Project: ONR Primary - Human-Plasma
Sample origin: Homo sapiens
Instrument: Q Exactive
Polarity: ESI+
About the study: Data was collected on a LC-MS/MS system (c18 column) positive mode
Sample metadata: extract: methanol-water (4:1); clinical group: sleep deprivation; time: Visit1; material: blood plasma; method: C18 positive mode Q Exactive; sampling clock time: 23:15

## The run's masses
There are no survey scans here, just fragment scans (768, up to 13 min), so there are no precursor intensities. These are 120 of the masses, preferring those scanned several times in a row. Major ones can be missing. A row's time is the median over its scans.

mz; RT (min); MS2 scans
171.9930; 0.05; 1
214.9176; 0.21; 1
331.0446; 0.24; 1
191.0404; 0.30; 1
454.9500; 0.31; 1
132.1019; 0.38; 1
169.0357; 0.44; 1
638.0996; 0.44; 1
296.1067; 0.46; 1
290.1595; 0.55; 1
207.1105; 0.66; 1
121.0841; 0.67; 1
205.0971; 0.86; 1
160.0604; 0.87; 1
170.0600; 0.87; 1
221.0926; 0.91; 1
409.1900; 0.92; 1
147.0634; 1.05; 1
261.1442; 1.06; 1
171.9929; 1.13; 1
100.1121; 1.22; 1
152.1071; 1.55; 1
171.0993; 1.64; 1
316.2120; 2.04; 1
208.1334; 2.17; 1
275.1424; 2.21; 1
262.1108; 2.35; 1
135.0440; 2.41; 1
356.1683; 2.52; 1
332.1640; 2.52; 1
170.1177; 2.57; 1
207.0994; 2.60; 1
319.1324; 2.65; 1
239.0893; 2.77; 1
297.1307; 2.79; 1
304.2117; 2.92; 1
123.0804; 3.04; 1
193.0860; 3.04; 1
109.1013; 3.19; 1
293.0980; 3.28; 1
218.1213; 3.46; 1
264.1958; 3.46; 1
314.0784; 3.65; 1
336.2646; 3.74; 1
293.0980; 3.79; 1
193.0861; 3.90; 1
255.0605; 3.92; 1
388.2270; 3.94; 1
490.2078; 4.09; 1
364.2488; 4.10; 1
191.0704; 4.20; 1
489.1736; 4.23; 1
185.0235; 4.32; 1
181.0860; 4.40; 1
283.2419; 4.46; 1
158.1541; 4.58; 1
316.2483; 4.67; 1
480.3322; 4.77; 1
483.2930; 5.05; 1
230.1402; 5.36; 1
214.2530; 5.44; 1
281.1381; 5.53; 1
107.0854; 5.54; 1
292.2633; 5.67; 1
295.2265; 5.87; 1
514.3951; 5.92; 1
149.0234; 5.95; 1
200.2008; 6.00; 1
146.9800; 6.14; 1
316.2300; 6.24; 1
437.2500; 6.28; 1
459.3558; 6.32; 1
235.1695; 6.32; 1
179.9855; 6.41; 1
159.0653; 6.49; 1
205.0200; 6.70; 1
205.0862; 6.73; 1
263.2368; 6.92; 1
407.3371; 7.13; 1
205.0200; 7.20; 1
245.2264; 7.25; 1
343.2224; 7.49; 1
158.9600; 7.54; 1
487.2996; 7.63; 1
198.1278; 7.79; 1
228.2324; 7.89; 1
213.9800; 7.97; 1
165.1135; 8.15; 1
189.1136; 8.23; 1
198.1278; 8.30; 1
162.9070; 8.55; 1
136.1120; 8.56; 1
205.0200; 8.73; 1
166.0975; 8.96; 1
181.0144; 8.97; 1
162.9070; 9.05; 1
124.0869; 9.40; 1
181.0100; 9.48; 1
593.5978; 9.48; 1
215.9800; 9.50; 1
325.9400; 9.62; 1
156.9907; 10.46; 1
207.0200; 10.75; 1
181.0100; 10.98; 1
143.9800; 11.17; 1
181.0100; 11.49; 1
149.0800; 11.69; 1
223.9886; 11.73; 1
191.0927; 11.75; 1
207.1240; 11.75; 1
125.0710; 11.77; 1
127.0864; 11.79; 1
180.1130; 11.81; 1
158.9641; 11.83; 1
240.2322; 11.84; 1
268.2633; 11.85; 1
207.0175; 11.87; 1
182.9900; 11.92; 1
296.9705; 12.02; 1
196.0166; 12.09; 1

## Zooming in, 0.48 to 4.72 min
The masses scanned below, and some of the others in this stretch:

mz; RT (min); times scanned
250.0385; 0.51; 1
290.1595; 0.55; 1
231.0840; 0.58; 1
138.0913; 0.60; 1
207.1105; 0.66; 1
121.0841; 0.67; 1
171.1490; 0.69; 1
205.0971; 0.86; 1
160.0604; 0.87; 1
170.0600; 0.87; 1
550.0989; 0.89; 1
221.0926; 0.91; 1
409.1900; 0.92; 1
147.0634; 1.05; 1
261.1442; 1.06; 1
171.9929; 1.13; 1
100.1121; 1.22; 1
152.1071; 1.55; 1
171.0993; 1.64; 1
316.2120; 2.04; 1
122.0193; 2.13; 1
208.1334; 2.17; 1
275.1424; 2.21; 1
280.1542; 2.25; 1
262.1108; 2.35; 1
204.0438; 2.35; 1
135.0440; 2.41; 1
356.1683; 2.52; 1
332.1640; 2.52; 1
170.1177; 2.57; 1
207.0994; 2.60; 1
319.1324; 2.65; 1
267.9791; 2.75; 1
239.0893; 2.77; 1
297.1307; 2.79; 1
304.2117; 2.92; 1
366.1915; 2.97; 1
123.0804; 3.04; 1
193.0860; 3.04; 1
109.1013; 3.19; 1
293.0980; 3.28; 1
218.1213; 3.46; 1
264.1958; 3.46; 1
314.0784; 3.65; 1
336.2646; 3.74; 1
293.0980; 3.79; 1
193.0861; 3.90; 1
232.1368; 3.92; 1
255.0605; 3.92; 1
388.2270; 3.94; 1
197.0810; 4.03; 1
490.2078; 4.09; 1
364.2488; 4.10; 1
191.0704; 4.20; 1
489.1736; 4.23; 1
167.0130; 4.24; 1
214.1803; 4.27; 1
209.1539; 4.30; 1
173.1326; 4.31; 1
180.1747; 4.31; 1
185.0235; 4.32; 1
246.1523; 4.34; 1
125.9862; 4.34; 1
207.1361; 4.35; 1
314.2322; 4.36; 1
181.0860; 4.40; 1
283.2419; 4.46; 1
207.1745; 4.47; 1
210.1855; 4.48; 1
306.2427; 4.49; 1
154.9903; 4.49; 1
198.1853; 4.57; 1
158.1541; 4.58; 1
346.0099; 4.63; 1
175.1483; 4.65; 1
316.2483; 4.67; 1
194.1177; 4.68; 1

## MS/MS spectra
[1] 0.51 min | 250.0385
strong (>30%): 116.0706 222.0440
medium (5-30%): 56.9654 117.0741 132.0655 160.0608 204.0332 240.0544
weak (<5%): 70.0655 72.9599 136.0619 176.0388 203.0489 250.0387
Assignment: Neutral losses: CO to 222.0440. Formula candidates: C8H12NO6S+ 0.72. The first would be C8H11NO6S as [M+H]+. Assuming C8H12NO6S+: assigned ions: 222.0440 C7H12NO5S+, 204.0332 C7H10NO4S+, 160.0608 C6H10NO4+, 132.0655 C5H10NO3+, 116.0706 C5H10NO2+. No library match.

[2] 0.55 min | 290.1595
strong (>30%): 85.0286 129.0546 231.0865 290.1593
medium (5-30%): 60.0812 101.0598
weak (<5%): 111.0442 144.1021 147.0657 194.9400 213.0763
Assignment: A weak lead: CAR 6:1;O2, C13H23NO6, [M+H]+. Estimated probability 0.73.
Peaks: 60.0812 C3H10N+; 85.0286 C4H5O2+; 101.0598 C5H9O2+; 129.0546 C6H9O3+; 144.1021 C7H14NO2+; 213.0763 C10H13O5+; 231.0865 C10H15O6+ (loss of C3H9N); 290.1593 C13H24NO6+ precursor

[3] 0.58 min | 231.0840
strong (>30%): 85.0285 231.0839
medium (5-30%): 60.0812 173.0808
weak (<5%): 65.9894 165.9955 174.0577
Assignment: Best ion formula, uncertain: C8H16NaO6+. This ion alone may not settle the call. Estimated probability 0.89.
Peaks: 85.0285 C4H5O2+; 173.0808 C8H13O4+; 231.0839 C8H16NaO6+ precursor

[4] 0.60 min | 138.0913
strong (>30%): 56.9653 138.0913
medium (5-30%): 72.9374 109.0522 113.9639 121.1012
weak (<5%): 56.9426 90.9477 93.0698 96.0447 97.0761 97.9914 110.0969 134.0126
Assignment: Best ion formula, uncertain: C8H12NO+. Possibly formed in the source.

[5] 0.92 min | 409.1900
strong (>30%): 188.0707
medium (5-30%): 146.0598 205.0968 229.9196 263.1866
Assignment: Formula candidates: C19H29N4O4S+ 0.32. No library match.

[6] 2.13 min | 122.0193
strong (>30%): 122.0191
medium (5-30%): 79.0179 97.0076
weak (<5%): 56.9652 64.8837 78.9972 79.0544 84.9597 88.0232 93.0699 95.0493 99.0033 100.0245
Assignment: No formula scored well. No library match.

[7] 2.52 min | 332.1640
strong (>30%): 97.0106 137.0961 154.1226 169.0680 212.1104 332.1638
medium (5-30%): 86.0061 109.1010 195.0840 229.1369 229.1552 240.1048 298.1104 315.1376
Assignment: Neutral losses: NH3 to 315.1376. Formula candidates: C14H26N3O4S+ 0.85. The first would be C14H25N3O4S as [M+H]+. Assuming C14H26N3O4S+: assigned product ions: 315.1376 C14H23N2O4S+, 240.1048 C12H18NO2S+, 229.1552 C11H21N2O3+, 229.1369 C11H21N2OS+, 212.1104 C11H18NOS+, 195.0840 C11H15OS+, 169.0680 C9H13OS+, 154.1226 C9H16NO+, 137.0961 C9H13O+, 109.1010 C8H13+, 97.0106 C5H5S+, 86.0061 C3H4NS+. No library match.

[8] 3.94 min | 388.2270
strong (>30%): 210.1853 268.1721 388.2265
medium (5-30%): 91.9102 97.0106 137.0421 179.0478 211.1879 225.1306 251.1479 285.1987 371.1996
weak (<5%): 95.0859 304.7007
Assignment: Formula candidates: C18H34N3O4S+ 0.75. The first would be C18H33N3O4S as [M+H]+. Assuming C18H34N3O4S+: fragment formulas: 371.1996 C18H31N2O4S+, 285.1987 C15H29N2OS+, 268.1721 C15H26NOS+, 225.1306 C13H21OS+, 210.1853 C13H24NO+, 137.0421 C8H9S+, 97.0106 C5H5S+. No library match.

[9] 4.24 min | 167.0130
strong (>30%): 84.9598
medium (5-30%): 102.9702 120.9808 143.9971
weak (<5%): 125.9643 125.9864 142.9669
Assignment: Likely inorganic or metal-containing ion. Estimated probability 0.80.

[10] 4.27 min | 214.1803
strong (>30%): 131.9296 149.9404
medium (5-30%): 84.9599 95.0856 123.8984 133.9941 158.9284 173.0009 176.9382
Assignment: Best ion formula, uncertain: C12H24NO2+. The call may need more than this one scan. Much of the strong signal is not assigned to this ion.

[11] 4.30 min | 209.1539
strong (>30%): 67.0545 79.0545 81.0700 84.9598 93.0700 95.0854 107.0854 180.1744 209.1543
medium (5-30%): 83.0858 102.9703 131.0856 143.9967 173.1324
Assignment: Composition C13H21O2+; not identified further. Estimated probability 0.99.
Peaks: 67.0545 C5H7+; 79.0545 C6H7+; 81.0700 C6H9+; 83.0858 C6H11+; 93.0700 C7H9+; 95.0854 C7H11+; 107.0854 C8H11+; 131.0856 C10H11+; 173.1324 C13H17+ (loss of 2 H2O); 209.1543 C13H21O2+ precursor

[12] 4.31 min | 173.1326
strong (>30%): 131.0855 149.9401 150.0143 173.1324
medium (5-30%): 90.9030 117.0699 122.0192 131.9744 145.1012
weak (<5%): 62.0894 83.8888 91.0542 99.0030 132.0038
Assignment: Composition C13H17+; not identified further.

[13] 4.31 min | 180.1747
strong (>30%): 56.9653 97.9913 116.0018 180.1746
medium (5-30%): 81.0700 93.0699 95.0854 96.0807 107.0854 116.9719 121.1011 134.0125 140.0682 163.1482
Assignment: Composition C12H22N+; not identified further. This ion alone may not settle the call. Much of the strong signal is not assigned to this ion.

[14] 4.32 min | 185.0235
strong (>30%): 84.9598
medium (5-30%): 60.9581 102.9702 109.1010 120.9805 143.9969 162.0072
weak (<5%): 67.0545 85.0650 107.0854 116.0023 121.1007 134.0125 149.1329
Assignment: Likely calcium adduct ion: CaC5H9N2O3+. Estimated probability 0.93.

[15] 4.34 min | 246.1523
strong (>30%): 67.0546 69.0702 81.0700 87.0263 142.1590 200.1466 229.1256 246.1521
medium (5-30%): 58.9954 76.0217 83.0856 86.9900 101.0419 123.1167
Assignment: Likely 2-octyl-1,3-thiazolidine-4-carboxylic acid, CCCCCCCCC1NC(C(=O)O)CS1 (C12H23NO2S, [M+H]+). Estimated probability 0.70. Class: Carboxylic acids and derivatives.
Candidates for C12H23NO2S [M+H]+, with the chance of each: 2-octyl-1,3-thiazolidine-4-carboxylic acid, CCCCCCCCC1NC(C(=O)O)CS1 0.70; not listed 0.30
Peaks: 58.9954 C2H3S+; 67.0546 C5H7+; 69.0702 C5H9+; 76.0217 C2H6NS+; 81.0700 C6H9+; 83.0856 C6H11+; 86.9900 C3H3OS+; 87.0263 C4H7S+; 101.0419 C5H9S+; 123.1167 C9H15+; 142.1590 C9H20N+; 200.1466 C11H22NS+ (loss of CH2O2); 229.1256 C12H21O2S+ (loss of NH3); 246.1521 C12H24NO2S+ precursor

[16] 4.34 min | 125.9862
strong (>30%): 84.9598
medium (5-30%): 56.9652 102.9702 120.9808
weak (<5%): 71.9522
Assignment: Likely calcium adduct ion: CaC3H4NO2+. Estimated probability 0.65.

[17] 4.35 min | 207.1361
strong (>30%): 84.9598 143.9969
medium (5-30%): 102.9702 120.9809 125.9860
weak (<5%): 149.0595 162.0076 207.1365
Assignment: Best ion formula, uncertain: C11H20NaO2+. This ion alone may not settle the call. Much of the strong signal is not assigned to this ion.

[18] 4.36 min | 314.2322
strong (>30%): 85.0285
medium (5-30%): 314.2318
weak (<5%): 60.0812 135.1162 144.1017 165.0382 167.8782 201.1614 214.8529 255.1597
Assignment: Lipid: CAR 10:1 (C17H31NO4, [M+H]+).
Peaks: 85.0285 C4H5O2+; 255.1597 C14H23O4+ (loss of C3H9N); 314.2318 C17H32NO4+ precursor

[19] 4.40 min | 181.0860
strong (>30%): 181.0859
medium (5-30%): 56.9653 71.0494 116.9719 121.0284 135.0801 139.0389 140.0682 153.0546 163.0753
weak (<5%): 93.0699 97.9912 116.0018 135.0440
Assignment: Likely formula C10H12O3 ([M+H]+, ion C10H13O3+). Estimated probability 0.79.
Candidates for C10H12O3 [M+H]+, with the chance of each: 1-(2,4-Dihydroxyphenyl)-1-butanone, CCCC(=O)c1ccc(O)cc1O 0.07; 4-hydroxy-6-[(E)-pent-1-enyl]pyran-2-one, CCCC=Cc1cc(O)cc(=O)o1 0.05; not listed 0.88
Peaks: 71.0494 C4H7O+; 93.0699 C7H9+ (loss of C3H4O3); 121.0284 C7H5O2+ (loss of C3H8O); 135.0440 C8H7O2+ (loss of C2H6O); 135.0801 C9H11O+ (loss of CH2O2); 139.0389 C7H7O3+ (loss of C3H6); 153.0546 C8H9O3+ (loss of C2H4); 163.0753 C10H11O2+ (loss of H2O); 181.0859 C10H13O3+ precursor

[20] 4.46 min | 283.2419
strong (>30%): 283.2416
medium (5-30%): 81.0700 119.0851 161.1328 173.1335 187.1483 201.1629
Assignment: Composition C21H31+; not identified further. Estimated probability 0.92.
Peaks: 81.0700 C6H9+; 119.0851 C9H11+; 161.1328 C12H17+; 187.1483 C14H19+ (loss of C7H12); 201.1629 C15H21+ (loss of C6H10); 283.2416 C21H31+ precursor

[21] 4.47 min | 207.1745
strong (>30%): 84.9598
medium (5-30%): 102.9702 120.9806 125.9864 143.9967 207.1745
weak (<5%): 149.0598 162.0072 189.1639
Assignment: Best ion formula, uncertain: C14H23O+. A better scan would help confirm this. Much of the strong signal is not assigned to this ion.

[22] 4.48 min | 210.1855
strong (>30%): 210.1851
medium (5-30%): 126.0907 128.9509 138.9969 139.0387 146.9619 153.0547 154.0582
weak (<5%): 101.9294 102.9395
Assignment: Likely inorganic or metal-containing ion. A better scan would help confirm this. Estimated probability 0.78.

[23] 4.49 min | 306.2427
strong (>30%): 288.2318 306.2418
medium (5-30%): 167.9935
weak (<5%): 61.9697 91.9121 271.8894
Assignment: Composition C19H32NO2+; not identified further. Estimated probability 0.99.
Peaks: 288.2318 C19H30NO+ (loss of H2O); 306.2418 C19H32NO2+ precursor

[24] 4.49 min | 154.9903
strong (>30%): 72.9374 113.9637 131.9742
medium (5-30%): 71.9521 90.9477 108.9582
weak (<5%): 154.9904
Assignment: Likely inorganic or metal-containing ion. Estimated probability 0.80.

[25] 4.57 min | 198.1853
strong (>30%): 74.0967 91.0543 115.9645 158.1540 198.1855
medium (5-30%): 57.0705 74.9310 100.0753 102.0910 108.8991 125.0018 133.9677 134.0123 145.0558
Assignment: Best ion formula, uncertain: C12H24NO+. Estimated probability 0.74.
Peaks: 57.0705 C4H9+; 74.0967 C4H12N+; 91.0543 C7H7+; 100.0753 C5H10NO+ (loss of C7H14); 102.0910 C5H12NO+ (loss of C7H12); 158.1540 C9H20NO+ (loss of C3H4); 198.1855 C12H24NO+ precursor

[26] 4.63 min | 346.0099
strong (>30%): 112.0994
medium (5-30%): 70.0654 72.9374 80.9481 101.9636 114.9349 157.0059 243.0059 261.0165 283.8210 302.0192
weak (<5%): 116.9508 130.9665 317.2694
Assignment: Neutral losses: CO2 to 302.0192. Fragments with one fitting formula: 70.0654 C4H8N+. No formula scored well. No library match.

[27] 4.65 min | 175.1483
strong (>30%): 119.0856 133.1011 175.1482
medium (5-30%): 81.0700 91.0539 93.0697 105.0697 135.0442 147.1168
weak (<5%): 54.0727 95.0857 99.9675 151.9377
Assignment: Composition C13H19+; not identified further. Estimated probability 1.00.
Candidates for C13H20O [M+H-H2O]+, with the chance of each: 2,5,5-trimethyl-1,3,6,7-tetrahydronaphthalen-2-ol, CC1(O)CC=C2C(=CCCC2(C)C)C1 0.12; CC1=CC2=CC(O)CC(C)(C)C2CC1 (in silico) 0.03; not listed 0.85
Peaks: 81.0700 C6H9+ (loss of C7H10); 91.0539 C7H7+ (loss of C6H12); 93.0697 C7H9+ (loss of C6H10); 95.0857 C7H11+ (loss of C6H8); 105.0697 C8H9+ (loss of C5H10); 119.0856 C9H11+ (loss of C4H8); 133.1011 C10H13+ (loss of C3H6); 147.1168 C11H15+ (loss of C2H4); 175.1482 C13H19+ precursor

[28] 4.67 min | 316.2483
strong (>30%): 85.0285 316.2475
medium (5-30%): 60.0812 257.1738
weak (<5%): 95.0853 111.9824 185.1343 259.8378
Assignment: acylcarnitine; CAR 10:0; C17H33NO4; [M+H]+.
Peaks: 60.0812 C3H10N+; 85.0285 C4H5O2+; 257.1738 C14H25O4+ (loss of C3H9N); 316.2475 C17H34NO4+ precursor

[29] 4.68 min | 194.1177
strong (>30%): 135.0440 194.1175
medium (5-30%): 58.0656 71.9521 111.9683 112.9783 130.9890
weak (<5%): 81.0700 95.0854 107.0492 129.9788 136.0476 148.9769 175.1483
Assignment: Likely formula C11H16NO2 ([M]+, ion C11H16NO2+). Estimated probability 0.81.
Candidates for C11H16NO2 [M]+, with the chance of each: (4-carboxyphenyl)methyl-trimethylazanium, C[N+](C)(C)Cc1ccc(C(=O)O)cc1 0.48; (3-carboxyphenyl)methyl-trimethylazanium, C[N+](C)(C)Cc1cccc(C(=O)O)c1 0.03; not listed 0.49
Peaks: 58.0656 C3H8N+; 107.0492 C7H7O+ (loss of C4H9NO); 135.0440 C8H7O2+ (loss of C3H9N); 194.1175 C11H16NO2+ precursor

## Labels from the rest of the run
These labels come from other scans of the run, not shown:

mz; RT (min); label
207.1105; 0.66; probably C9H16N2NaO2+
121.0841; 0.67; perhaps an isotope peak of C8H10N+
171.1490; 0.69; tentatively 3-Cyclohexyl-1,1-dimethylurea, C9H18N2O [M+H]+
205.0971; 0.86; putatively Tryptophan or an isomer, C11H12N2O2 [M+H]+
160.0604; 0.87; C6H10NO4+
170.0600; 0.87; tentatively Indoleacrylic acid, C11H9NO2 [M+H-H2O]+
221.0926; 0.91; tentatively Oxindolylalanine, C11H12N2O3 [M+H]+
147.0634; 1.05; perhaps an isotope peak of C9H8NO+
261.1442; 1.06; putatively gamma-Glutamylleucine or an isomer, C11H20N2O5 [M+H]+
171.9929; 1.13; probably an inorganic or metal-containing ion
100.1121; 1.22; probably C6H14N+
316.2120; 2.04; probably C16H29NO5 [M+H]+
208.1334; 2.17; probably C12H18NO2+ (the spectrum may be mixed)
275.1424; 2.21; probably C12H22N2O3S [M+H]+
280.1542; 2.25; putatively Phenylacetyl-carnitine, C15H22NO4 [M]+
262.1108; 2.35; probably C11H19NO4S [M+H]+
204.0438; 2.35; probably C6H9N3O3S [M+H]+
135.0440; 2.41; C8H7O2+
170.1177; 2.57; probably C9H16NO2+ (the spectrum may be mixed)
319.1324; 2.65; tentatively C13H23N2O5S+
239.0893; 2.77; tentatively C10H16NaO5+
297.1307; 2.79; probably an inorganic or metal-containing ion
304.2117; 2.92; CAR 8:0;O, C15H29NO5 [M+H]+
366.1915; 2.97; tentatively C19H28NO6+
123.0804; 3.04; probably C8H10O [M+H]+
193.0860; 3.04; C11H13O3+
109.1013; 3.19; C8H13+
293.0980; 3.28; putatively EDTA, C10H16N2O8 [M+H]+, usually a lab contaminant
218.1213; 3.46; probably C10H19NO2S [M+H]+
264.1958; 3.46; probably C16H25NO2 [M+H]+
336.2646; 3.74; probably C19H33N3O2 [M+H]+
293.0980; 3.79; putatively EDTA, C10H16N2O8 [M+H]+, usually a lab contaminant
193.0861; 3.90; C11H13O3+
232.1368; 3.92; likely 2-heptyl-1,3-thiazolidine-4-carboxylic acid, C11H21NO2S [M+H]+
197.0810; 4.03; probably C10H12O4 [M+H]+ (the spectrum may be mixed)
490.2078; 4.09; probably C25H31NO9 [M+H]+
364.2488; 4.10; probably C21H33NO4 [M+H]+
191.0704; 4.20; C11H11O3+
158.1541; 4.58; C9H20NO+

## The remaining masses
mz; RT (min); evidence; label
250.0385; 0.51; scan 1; no label
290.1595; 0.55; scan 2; tentatively CAR 6:1;O2, C13H23NO6 [M+H]+
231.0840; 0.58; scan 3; tentatively C8H16NaO6+
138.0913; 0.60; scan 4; tentatively C8H12NO+
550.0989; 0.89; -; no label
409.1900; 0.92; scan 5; no label
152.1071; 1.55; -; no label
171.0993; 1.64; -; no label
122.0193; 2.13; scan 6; no label
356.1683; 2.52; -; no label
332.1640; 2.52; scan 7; no label
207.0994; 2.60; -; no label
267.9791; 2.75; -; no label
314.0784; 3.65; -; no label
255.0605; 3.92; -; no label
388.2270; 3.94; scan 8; no label
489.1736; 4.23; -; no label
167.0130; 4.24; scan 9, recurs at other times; probably an inorganic or metal-containing ion (perhaps background, or a peak's tail)
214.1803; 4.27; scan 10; tentatively C12H24NO2+ (the spectrum may be mixed)
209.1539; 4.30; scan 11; C13H21O2+
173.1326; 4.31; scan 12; probably C13H17+
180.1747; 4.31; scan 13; probably C12H22N+ (the spectrum may be mixed)
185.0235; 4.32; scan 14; probably a calcium adduct ion
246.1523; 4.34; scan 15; likely 2-octyl-1,3-thiazolidine-4-carboxylic acid, C12H23NO2S [M+H]+
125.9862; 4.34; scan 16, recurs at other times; probably a calcium adduct ion (perhaps background, or a peak's tail)
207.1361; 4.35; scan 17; tentatively C11H20NaO2+ (the spectrum may be mixed)
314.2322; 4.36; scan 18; CAR 10:1, C17H31NO4 [M+H]+
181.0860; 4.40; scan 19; probably C10H12O3 [M+H]+
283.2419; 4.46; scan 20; C21H31+
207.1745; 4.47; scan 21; tentatively C14H23O+ (the spectrum may be mixed)
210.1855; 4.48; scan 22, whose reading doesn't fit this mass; no label
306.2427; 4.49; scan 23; C19H32NO2+
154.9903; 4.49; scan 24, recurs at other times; probably an inorganic or metal-containing ion (perhaps background, or a peak's tail)
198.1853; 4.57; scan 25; tentatively C12H24NO+
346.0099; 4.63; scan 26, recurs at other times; no label (perhaps background, or a peak's tail)
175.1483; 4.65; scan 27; C13H19+
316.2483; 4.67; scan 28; CAR 10:0, C17H33NO4 [M+H]+
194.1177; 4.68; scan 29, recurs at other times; probably C11H16NO2 [M]+ (perhaps background, or a peak's tail)